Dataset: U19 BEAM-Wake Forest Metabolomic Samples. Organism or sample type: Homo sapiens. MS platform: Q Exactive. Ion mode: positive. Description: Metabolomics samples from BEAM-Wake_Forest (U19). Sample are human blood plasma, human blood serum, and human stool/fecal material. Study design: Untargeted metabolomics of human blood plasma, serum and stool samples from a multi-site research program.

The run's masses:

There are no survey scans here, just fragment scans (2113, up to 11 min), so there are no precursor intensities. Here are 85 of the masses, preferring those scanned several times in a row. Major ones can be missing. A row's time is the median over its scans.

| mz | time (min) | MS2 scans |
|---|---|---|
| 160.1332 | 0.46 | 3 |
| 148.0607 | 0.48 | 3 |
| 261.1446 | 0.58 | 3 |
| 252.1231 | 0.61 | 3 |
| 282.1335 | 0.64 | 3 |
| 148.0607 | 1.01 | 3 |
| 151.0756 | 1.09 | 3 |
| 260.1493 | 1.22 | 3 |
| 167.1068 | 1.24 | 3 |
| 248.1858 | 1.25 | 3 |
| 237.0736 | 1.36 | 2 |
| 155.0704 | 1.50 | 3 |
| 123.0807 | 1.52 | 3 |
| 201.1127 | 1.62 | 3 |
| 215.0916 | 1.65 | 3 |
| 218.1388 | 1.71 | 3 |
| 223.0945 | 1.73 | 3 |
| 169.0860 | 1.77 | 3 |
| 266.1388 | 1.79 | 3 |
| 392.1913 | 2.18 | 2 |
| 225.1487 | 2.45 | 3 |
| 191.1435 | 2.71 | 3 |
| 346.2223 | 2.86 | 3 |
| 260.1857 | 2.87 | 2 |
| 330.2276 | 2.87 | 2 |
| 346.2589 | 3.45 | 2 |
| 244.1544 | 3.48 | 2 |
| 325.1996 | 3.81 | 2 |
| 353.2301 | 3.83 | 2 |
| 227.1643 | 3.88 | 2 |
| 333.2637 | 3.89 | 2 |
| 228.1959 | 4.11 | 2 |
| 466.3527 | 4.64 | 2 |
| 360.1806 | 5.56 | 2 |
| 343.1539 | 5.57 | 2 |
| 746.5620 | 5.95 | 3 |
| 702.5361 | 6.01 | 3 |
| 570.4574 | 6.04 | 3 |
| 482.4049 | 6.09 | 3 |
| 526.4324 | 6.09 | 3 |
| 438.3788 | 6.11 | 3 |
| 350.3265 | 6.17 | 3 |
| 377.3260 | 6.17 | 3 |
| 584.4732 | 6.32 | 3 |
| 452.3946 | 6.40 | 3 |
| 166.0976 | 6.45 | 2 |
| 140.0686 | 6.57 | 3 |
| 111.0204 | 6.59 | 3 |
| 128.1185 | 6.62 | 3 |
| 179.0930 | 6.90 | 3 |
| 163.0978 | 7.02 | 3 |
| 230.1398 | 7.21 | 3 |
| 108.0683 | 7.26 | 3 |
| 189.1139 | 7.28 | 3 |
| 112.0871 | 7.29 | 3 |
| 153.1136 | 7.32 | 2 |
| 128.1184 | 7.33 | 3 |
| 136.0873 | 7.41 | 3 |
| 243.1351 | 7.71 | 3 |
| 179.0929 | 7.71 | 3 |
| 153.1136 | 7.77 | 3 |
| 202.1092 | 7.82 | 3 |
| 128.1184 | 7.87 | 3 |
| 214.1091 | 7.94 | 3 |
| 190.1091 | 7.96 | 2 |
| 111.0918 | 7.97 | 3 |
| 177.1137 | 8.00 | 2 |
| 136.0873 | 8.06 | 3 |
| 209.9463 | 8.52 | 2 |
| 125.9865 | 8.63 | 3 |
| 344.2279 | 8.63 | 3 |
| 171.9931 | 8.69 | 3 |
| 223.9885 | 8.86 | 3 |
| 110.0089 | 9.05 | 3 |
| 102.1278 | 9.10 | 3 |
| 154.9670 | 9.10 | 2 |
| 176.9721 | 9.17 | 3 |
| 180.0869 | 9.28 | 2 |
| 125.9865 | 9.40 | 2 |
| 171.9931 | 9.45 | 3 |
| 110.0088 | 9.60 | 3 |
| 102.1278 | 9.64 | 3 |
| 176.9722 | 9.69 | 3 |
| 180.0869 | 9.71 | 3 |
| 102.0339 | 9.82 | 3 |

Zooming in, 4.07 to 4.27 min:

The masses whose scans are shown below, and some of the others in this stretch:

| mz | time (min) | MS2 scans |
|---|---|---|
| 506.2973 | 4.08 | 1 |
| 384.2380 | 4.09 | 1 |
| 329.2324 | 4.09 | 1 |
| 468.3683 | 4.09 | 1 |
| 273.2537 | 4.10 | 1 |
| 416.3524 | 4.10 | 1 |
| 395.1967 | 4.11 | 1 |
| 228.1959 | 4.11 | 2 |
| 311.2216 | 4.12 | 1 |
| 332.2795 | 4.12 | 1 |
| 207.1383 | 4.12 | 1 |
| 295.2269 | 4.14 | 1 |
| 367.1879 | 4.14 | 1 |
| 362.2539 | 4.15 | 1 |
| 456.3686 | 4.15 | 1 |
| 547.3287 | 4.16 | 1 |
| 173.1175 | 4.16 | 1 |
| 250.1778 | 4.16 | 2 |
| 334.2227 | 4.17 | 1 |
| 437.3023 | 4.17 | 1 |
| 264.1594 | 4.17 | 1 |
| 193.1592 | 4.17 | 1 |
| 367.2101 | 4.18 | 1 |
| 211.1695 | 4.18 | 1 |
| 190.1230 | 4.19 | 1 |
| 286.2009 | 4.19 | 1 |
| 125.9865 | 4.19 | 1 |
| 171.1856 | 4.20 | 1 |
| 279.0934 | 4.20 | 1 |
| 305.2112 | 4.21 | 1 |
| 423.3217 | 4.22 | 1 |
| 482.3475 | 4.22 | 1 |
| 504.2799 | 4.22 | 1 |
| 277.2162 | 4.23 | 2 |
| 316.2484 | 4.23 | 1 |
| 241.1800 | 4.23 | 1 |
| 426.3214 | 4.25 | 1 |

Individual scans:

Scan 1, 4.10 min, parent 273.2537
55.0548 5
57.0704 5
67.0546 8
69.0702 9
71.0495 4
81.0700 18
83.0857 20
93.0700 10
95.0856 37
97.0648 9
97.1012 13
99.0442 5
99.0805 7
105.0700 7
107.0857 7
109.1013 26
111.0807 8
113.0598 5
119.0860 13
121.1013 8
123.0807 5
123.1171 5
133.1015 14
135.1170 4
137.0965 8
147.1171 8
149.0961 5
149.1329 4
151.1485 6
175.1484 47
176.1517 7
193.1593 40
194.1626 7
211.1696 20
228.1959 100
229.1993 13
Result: Ion formula probably C15H33N2O2+. The call may need more than this one scan. Confidence 0.67.
Peaks:
55.0548 C4H7+
57.0704 C4H9+
67.0546 C5H7+
69.0702 C5H9+
71.0495 C4H7O+
81.0700 C6H9+
83.0857 C6H11+
93.0700 C7H9+
95.0856 C7H11+
97.0648 C6H9O+
97.1012 C7H13+
99.0442 C5H7O2+
99.0805 C6H11O+
105.0700 C8H9+
107.0857 C8H11+
109.1013 C8H13+
111.0807 C7H11O+
113.0598 C6H9O2+
119.0860 C9H11+
121.1013 C9H13+
123.0807 C8H11O+
123.1171 C9H15+
133.1015 C10H13+
135.1170 C10H15+
137.0965 C9H13O+
147.1171 C11H15+
149.0961 C10H13O+
149.1329 C11H17+
228.1959 C13H26NO2+ (loss of C2H7N)

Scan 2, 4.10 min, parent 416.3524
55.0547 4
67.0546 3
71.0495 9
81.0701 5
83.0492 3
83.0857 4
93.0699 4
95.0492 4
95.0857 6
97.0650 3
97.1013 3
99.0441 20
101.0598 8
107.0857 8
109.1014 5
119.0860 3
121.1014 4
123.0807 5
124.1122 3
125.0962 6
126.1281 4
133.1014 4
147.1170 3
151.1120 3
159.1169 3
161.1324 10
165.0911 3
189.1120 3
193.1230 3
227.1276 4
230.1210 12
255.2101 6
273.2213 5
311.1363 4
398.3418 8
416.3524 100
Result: Likely Tomatidine, CC1CCC2(NC1)OC1CC3C4CCC5CC(O)CCC5(C)C4CCC3(C)C1C2C or a close isomer (C27H45NO2, [M+H]+). Confidence 0.77.
Candidates for C27H45NO2 [M+H]+, with the chance of each:
Tomatidine, CC1CCC2(NC1)OC1CC3C4CCC5CC(O)CCC5(C)C4CCC3(C)C1C2C (40%)
C=C(CN)CCC1OC2CC3C4CCC5CC(O)CCC5(C)C4CCC3(C)C2C1C (11%)
other (49%)
Peaks:
55.0547 C4H7+
67.0546 C5H7+
71.0495 C4H7O+
81.0701 C6H9+
83.0492 C5H7O+
83.0857 C6H11+
93.0699 C7H9+
95.0492 C6H7O+
95.0857 C7H11+
97.0650 C6H9O+
97.1013 C7H13+
99.0441 C5H7O2+
101.0598 C5H9O2+
107.0857 C8H11+
109.1014 C8H13+
119.0860 C9H11+
121.1014 C9H13+
123.0807 C8H11O+
124.1122 C8H14N+
125.0962 C8H13O+
126.1281 C8H16N+
133.1014 C10H13+
147.1170 C11H15+
151.1120 C10H15O+
159.1169 C12H15+
161.1324 C12H17+
165.0911 C10H13O2+
193.1230 C12H17O2+
255.2101 C19H27+
273.2213 C19H29O+
398.3418 C27H44NO+ (loss of H2O)
416.3524 C27H46NO2+ precursor

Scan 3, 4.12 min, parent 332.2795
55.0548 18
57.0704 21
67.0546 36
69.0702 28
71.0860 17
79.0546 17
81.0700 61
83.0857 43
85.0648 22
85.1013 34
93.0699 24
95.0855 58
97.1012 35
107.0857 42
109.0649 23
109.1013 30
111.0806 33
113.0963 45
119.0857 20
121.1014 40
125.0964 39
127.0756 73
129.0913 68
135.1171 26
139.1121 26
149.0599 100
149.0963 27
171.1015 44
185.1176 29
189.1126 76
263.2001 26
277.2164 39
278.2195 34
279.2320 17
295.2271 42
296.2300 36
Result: Ion C18H38NO4+, likely [M+NH4]+ of C18H34O4; structure open. Confidence 0.83.
Peaks:
55.0548 C4H7+
57.0704 C4H9+
67.0546 C5H7+
69.0702 C5H9+
71.0860 C5H11+
79.0546 C6H7+
81.0700 C6H9+
83.0857 C6H11+
85.0648 C5H9O+
85.1013 C6H13+
93.0699 C7H9+
95.0855 C7H11+
97.1012 C7H13+
107.0857 C8H11+
109.0649 C7H9O+
109.1013 C8H13+
111.0806 C7H11O+
113.0963 C7H13O+
119.0857 C9H11+
121.1014 C9H13+
125.0964 C8H13O+
127.0756 C7H11O2+
129.0913 C7H13O2+
135.1171 C10H15+
139.1121 C9H15O+
149.0963 C10H13O+
171.1015 C9H15O3+
189.1126 C9H17O4+
279.2320 C18H31O2+ (loss of 2 H2O + NH3)

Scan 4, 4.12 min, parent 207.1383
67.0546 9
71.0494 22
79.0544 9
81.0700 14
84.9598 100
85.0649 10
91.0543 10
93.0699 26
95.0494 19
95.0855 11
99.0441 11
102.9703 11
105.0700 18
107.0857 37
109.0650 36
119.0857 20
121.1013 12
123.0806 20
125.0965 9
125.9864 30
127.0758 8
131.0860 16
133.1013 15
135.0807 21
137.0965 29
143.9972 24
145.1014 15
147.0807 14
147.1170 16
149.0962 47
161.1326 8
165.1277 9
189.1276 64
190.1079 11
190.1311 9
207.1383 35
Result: Composition C13H19O2+; not identified further. Confidence 1.00.
Peaks:
67.0546 C5H7+
71.0494 C4H7O+
79.0544 C6H7+
81.0700 C6H9+
85.0649 C5H9O+
91.0543 C7H7+
93.0699 C7H9+
95.0494 C6H7O+
95.0855 C7H11+
99.0441 C5H7O2+
105.0700 C8H9+
107.0857 C8H11+
109.0650 C7H9O+ (loss of C6H10O)
119.0857 C9H11+ (loss of C4H8O2)
121.1013 C9H13+ (loss of C4H6O2)
123.0806 C8H11O+ (loss of C5H8O)
125.0965 C8H13O+ (loss of C5H6O)
127.0758 C7H11O2+ (loss of C6H8)
131.0860 C10H11+ (loss of C3H8O2)
133.1013 C10H13+ (loss of C3H6O2)
135.0807 C9H11O+ (loss of C4H8O)
137.0965 C9H13O+ (loss of C4H6O)
145.1014 C11H13+ (loss of C2H6O2)
147.0807 C10H11O+ (loss of C3H8O)
147.1170 C11H15+ (loss of C2H4O2)
149.0962 C10H13O+ (loss of C3H6O)
161.1326 C12H17+ (loss of CH2O2)
165.1277 C11H17O+ (loss of C2H2O)
189.1276 C13H17O+ (loss of H2O)
207.1383 C13H19O2+ precursor

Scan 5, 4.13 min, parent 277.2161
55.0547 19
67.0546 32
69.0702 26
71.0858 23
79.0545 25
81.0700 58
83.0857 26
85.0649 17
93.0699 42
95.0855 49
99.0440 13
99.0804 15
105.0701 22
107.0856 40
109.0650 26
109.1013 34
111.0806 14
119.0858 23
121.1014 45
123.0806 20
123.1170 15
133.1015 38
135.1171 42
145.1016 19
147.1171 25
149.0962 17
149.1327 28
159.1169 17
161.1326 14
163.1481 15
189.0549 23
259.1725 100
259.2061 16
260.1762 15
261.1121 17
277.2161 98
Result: Composition C18H29O2+; not identified further. Confidence 1.00.
Peaks:
55.0547 C4H7+
67.0546 C5H7+
69.0702 C5H9+
71.0858 C5H11+
79.0545 C6H7+
81.0700 C6H9+
83.0857 C6H11+
85.0649 C5H9O+
93.0699 C7H9+
95.0855 C7H11+
99.0440 C5H7O2+
99.0804 C6H11O+
105.0701 C8H9+
107.0856 C8H11+
109.0650 C7H9O+
109.1013 C8H13+
111.0806 C7H11O+
119.0858 C9H11+
121.1014 C9H13+
123.0806 C8H11O+
123.1170 C9H15+
133.1015 C10H13+
135.1171 C10H15+
145.1016 C11H13+
147.1171 C11H15+
149.0962 C10H13O+
149.1327 C11H17+
159.1169 C12H15+
161.1326 C12H17+
163.1481 C12H19+
259.2061 C18H27O+ (loss of H2O)
277.2161 C18H29O2+ precursor

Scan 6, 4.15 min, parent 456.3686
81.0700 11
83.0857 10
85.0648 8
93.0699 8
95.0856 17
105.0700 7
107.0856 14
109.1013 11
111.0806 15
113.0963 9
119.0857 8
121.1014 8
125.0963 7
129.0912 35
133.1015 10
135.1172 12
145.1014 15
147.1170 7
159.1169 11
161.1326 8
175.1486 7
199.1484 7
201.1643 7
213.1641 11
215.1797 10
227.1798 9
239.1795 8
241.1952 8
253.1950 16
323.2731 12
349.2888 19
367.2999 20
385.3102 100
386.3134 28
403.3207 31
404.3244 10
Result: [M+NH4]+ of C26H46O5; a weak lead is CC(O)C(O)CCC(C)C1CCC2C3C(O)CC4CC(O)CCC4(C)C3CC(O)C12C or something close to it. Confidence 0.52. Likely class: Steroids and steroid derivatives.
Candidates for C26H46O5 [M+NH4]+, with the chance of each:
CC(O)C(O)CCC(C)C1CCC2C3C(O)CC4CC(O)CCC4(C)C3CC(O)C12C (22%)
CC(CCC(O)CCO)C1CCC2C3C(O)CC4CC(O)CCC4(C)C3CC(O)C12C (13%)
other (65%)
Peaks:
81.0700 C6H9+
83.0857 C6H11+
85.0648 C5H9O+
93.0699 C7H9+
95.0856 C7H11+
105.0700 C8H9+
107.0856 C8H11+
109.1013 C8H13+
111.0806 C7H11O+
113.0963 C7H13O+
119.0857 C9H11+
121.1014 C9H13+
125.0963 C8H13O+
129.0912 C7H13O2+
133.1015 C10H13+
135.1172 C10H15+
145.1014 C11H13+
147.1170 C11H15+
159.1169 C12H15+
161.1326 C12H17+
175.1486 C13H19+
199.1484 C15H19+
201.1643 C15H21+
213.1641 C16H21+
215.1797 C16H23+
227.1798 C17H23+
239.1795 C18H23+
241.1952 C18H25+
323.2731 C24H35+
367.2999 C26H39O+
385.3102 C26H41O2+
403.3207 C26H43O3+ (loss of 2 H2O + NH3)

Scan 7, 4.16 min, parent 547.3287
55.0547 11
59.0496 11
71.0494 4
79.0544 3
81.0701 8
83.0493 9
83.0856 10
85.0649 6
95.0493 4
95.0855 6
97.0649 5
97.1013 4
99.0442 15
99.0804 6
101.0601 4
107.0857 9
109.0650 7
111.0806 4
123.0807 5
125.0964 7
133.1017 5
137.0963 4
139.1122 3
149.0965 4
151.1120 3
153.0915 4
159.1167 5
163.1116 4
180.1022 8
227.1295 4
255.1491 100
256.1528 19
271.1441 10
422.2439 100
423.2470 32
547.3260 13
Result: Ion C32H43N4O4+, likely [M+H]+ of C32H42N4O4; structure open. This scan alone may not settle the call. Confidence 0.74.
Peaks:
55.0547 C4H7+
59.0496 C3H7O+
71.0494 C4H7O+
81.0701 C6H9+
83.0493 C5H7O+
83.0856 C6H11+
85.0649 C5H9O+
95.0493 C6H7O+
95.0855 C7H11+
97.0649 C6H9O+
97.1013 C7H13+
99.0442 C5H7O2+
99.0804 C6H11O+
101.0601 C5H9O2+
107.0857 C8H11+
109.0650 C7H9O+
111.0806 C7H11O+
123.0807 C8H11O+
125.0964 C8H13O+
133.1017 C10H13+
137.0963 C9H13O+
149.0965 C10H13O+
159.1167 C12H15+
180.1022 C10H14NO2+
255.1491 C16H19N2O+
271.1441 C16H19N2O2+
422.2439 C25H32N3O3+
547.3260 C32H43N4O4+ precursor

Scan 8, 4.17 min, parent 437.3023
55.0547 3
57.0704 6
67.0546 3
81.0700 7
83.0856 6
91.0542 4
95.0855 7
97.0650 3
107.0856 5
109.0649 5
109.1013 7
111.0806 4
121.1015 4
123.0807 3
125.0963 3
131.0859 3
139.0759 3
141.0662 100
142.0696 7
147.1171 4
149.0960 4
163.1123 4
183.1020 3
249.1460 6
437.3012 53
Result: Ion formula probably C24H41N2O5+. This scan alone may not settle the call. Confidence 0.74.
Peaks:
57.0704 C4H9+
81.0700 C6H9+
83.0856 C6H11+
91.0542 C7H7+
95.0855 C7H11+
107.0856 C8H11+
109.0649 C7H9O+
109.1013 C8H13+
141.0662 C6H9N2O2+
147.1171 C11H15+
149.0960 C10H13O+
437.3012 C24H41N2O5+ precursor

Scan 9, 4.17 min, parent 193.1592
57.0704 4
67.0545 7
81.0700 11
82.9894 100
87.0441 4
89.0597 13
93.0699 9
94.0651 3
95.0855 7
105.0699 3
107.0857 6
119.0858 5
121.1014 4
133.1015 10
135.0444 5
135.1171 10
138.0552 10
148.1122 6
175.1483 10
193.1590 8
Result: Composition C13H21O+; not identified further. Possibly formed in the source. Some main peaks are unassigned, so the spectrum may be mixed.

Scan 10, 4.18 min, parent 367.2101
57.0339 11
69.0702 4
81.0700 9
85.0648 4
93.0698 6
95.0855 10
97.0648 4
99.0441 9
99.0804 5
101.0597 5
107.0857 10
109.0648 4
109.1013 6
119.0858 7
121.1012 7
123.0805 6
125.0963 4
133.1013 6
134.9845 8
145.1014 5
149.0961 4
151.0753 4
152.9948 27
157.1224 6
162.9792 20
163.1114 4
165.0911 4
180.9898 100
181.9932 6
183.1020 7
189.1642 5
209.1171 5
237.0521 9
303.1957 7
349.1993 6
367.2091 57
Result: Ion formula probably C18H32NaO6+. Another ion of the same compound would help confirm this.

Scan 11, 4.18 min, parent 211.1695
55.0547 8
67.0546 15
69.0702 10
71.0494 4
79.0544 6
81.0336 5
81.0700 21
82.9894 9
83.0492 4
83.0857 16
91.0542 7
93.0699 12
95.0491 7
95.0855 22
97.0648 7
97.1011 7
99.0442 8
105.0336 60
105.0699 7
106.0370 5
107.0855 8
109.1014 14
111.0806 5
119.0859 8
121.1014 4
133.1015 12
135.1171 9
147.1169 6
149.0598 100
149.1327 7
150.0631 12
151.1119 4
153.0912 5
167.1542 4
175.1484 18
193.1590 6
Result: Ion C13H23O2+, likely [M+H]+ of C13H22O2; structure open.

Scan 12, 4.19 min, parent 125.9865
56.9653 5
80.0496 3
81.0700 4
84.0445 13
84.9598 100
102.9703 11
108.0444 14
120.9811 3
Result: Likely calcium adduct ion: CaC3H4NO2+. Confidence 0.65.

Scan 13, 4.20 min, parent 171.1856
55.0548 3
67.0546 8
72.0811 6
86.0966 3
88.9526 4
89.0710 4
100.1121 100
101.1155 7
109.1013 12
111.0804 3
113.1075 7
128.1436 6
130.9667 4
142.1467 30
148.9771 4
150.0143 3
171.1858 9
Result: Ion C10H23N2+, likely [M+H]+ of C10H22N2; structure open. Confidence 0.87.
Candidates for C10H22N2 [M+H]+, with the chance of each:
N,N,N',N'-tetraethylethene-1,2-diamine, CCN(C=CN(CC)CC)CC (17%)
other (83%)
Peaks:
67.0546 C5H7+
72.0811 C4H10N+ (loss of C6H13N)
100.1121 C6H14N+ (loss of C4H9N)
113.1075 C6H13N2+ (loss of C4H10)
128.1436 C8H18N+ (loss of C2H5N)
171.1858 C10H23N2+ precursor

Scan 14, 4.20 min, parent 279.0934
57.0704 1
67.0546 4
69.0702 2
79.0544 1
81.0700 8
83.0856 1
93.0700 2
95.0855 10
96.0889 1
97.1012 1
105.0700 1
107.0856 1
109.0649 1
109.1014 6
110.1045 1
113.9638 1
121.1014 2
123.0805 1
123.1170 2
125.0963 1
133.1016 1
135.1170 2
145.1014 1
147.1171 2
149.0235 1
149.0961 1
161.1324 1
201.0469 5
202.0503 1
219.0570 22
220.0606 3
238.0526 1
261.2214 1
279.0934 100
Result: Composition C18H16OP+; not identified further.

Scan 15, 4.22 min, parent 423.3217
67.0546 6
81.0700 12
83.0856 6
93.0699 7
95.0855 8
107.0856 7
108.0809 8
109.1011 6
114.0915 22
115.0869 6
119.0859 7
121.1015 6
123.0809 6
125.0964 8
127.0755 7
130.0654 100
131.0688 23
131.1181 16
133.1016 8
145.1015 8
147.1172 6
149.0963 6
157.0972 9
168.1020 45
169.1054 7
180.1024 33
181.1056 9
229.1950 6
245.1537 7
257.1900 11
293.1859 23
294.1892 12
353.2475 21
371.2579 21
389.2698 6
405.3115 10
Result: Ion formula probably C24H43N2O4+. This scan alone may not settle the call. Confidence 0.75.
Peaks:
67.0546 C5H7+
81.0700 C6H9+
83.0856 C6H11+
93.0699 C7H9+
95.0855 C7H11+
107.0856 C8H11+
108.0809 C7H10N+
109.1011 C8H13+
114.0915 C6H12NO+
115.0869 C5H11N2O+
119.0859 C9H11+
121.1015 C9H13+
123.0809 C8H11O+
125.0964 C8H13O+
127.0755 C7H11O2+
130.0654 C9H8N+
131.1181 C6H15N2O+
133.1016 C10H13+
145.1015 C11H13+
147.1172 C11H15+
149.0963 C10H13O+
157.0972 C7H13N2O2+
168.1020 C9H14NO2+
180.1024 C10H14NO2+
229.1950 C17H25+
293.1859 C16H25N2O3+
405.3115 C24H41N2O3+ (loss of H2O)

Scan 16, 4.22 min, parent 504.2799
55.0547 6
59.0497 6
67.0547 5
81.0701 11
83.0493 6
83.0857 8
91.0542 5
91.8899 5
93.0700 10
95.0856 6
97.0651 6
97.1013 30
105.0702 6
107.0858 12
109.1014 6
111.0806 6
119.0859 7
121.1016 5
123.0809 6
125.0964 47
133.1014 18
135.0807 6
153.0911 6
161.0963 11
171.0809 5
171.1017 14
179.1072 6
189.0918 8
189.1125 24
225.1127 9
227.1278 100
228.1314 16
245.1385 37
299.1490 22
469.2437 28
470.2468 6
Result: Formula candidates: C24H42NO10+ 0.80. If right, neutral C24H38O10, [M+NH4]+. Assuming C24H42NO10+: fragments: 469.2437 C24H37O9+, 299.1490 C15H23O6+, 245.1385 C12H21O5+, 227.1278 C12H19O4+, 225.1127 C12H17O4+, 189.1125 C9H17O4+, 189.0918 C12H13O2+, 179.1072 C11H15O2+, 171.1017 C9H15O3+, 171.0809 C12H11O+, 161.0963 C11H13O+, 153.0911 C9H13O2+, 135.0807 C9H11O+, 133.1014 C10H13+, 125.0964 C8H13O+, 123.0809 C8H11O+, 121.1016 C9H13+, 119.0859 C9H11+, 111.0806 C7H11O+, 109.1014 C8H13+, 107.0858 C8H11+, 105.0702 C8H9+, 97.1013 C7H13+, 97.0651 C6H9O+, 95.0856 C7H11+, 93.0700 C7H9+, 91.0542 C7H7+, 83.0857 C6H11+, 83.0493 C5H7O+, 81.0701 C6H9+, 67.0547 C5H7+, 59.0497 C3H7O+, 55.0547 C4H7+. Precursor loses H2O + NH3 to 469.2437.

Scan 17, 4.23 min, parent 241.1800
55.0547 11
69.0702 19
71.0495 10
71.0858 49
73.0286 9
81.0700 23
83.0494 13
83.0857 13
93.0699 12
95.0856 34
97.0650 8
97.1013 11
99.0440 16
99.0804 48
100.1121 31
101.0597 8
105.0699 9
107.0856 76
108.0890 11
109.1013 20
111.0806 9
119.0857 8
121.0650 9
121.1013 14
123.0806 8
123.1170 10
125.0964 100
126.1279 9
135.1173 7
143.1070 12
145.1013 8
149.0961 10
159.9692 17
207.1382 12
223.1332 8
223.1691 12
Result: Ion C14H25O3+, likely [M+H]+ of C14H24O3; structure open. Confidence 0.77.
Peaks:
55.0547 C4H7+
69.0702 C5H9+
71.0495 C4H7O+
71.0858 C5H11+
73.0286 C3H5O2+
81.0700 C6H9+
83.0494 C5H7O+
83.0857 C6H11+
93.0699 C7H9+
95.0856 C7H11+
97.0650 C6H9O+
97.1013 C7H13+
99.0440 C5H7O2+
99.0804 C6H11O+
101.0597 C5H9O2+
105.0699 C8H9+
107.0856 C8H11+
109.1013 C8H13+
111.0806 C7H11O+
119.0857 C9H11+
121.0650 C8H9O+
121.1013 C9H13+
123.0806 C8H11O+
123.1170 C9H15+
125.0964 C8H13O+
135.1173 C10H15+
143.1070 C8H15O2+ (loss of C6H10O)
145.1013 C11H13+
207.1382 C13H19O2+
223.1691 C14H23O2+ (loss of H2O)

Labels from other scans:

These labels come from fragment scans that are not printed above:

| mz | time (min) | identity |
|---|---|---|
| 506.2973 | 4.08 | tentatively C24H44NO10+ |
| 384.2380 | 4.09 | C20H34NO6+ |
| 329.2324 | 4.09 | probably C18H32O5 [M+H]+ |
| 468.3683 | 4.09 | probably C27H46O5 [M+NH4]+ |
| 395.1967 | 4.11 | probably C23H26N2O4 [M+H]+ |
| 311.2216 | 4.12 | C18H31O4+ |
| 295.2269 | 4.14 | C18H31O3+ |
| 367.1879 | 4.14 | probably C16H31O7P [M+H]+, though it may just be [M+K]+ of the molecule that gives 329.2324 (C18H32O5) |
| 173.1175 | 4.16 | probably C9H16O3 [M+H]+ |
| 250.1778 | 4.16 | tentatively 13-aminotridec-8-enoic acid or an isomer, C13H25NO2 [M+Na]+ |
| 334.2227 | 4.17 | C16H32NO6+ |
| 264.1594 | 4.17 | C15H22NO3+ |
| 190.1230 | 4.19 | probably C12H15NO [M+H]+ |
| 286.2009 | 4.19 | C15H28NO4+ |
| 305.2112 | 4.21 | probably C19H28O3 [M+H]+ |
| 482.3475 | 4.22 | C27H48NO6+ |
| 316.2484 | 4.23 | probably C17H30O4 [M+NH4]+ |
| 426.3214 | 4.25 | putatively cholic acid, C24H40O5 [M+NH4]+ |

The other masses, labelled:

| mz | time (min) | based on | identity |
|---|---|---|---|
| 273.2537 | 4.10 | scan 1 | tentatively C15H33N2O2+ |
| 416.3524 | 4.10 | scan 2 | likely Tomatidine or an isomer, C27H45NO2 [M+H]+ |
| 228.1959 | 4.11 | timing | probably [M+H]+ of the molecule that gives 250.1778 (tentatively 13-aminotridec-8-enoic acid or an isomer) |
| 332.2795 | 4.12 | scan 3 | probably C18H34O4 [M+NH4]+ |
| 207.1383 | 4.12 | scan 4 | C13H19O2+ |
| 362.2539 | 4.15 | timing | probably [2M+NH4]+ of the molecule that gives 173.1175 (C9H16O3) |
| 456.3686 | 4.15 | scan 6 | tentatively CC(O)C(O)CCC(C)C1CCC2C3C(O)CC4CC(O)CCC4(C)C3CC(O)C12C or an isomer, C26H46O5 [M+NH4]+ |
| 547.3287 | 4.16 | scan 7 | probably C32H42N4O4 [M+H]+ |
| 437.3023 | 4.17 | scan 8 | tentatively C24H41N2O5+ |
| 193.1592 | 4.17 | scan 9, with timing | probably [M+H-H2O]+ of the molecule that gives 211.1695 (C13H22O2) |
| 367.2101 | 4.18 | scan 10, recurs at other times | tentatively C18H32NaO6+ (perhaps background, or a peak's tail) |
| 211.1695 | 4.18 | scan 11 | probably C13H22O2 [M+H]+ |
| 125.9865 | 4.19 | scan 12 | probably a calcium adduct ion |
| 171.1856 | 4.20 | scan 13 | probably C10H22N2 [M+H]+ |
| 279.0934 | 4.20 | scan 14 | probably C18H16OP+ |
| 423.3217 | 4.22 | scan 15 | tentatively C24H43N2O4+ |
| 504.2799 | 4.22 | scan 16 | unlabelled |
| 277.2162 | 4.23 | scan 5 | C18H29O2+ |
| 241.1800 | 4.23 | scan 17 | probably C14H24O3 [M+H]+ |

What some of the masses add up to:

- At 4.16 min, 2 masses probably come from one molecule, C9H16O3: 173.1175 [M+H]+ and 362.2539 [2M+NH4]+.
- At 4.16 min, 2 masses probably come from one molecule, tentatively 13-aminotridec-8-enoic acid or an isomer (C13H25NO2): 250.1778 [M+Na]+ and 228.1959 [M+H]+.
- At 4.18 min, 2 masses probably come from one molecule, C13H22O2: 211.1695 [M+H]+ and 193.1592 [M+H-H2O]+.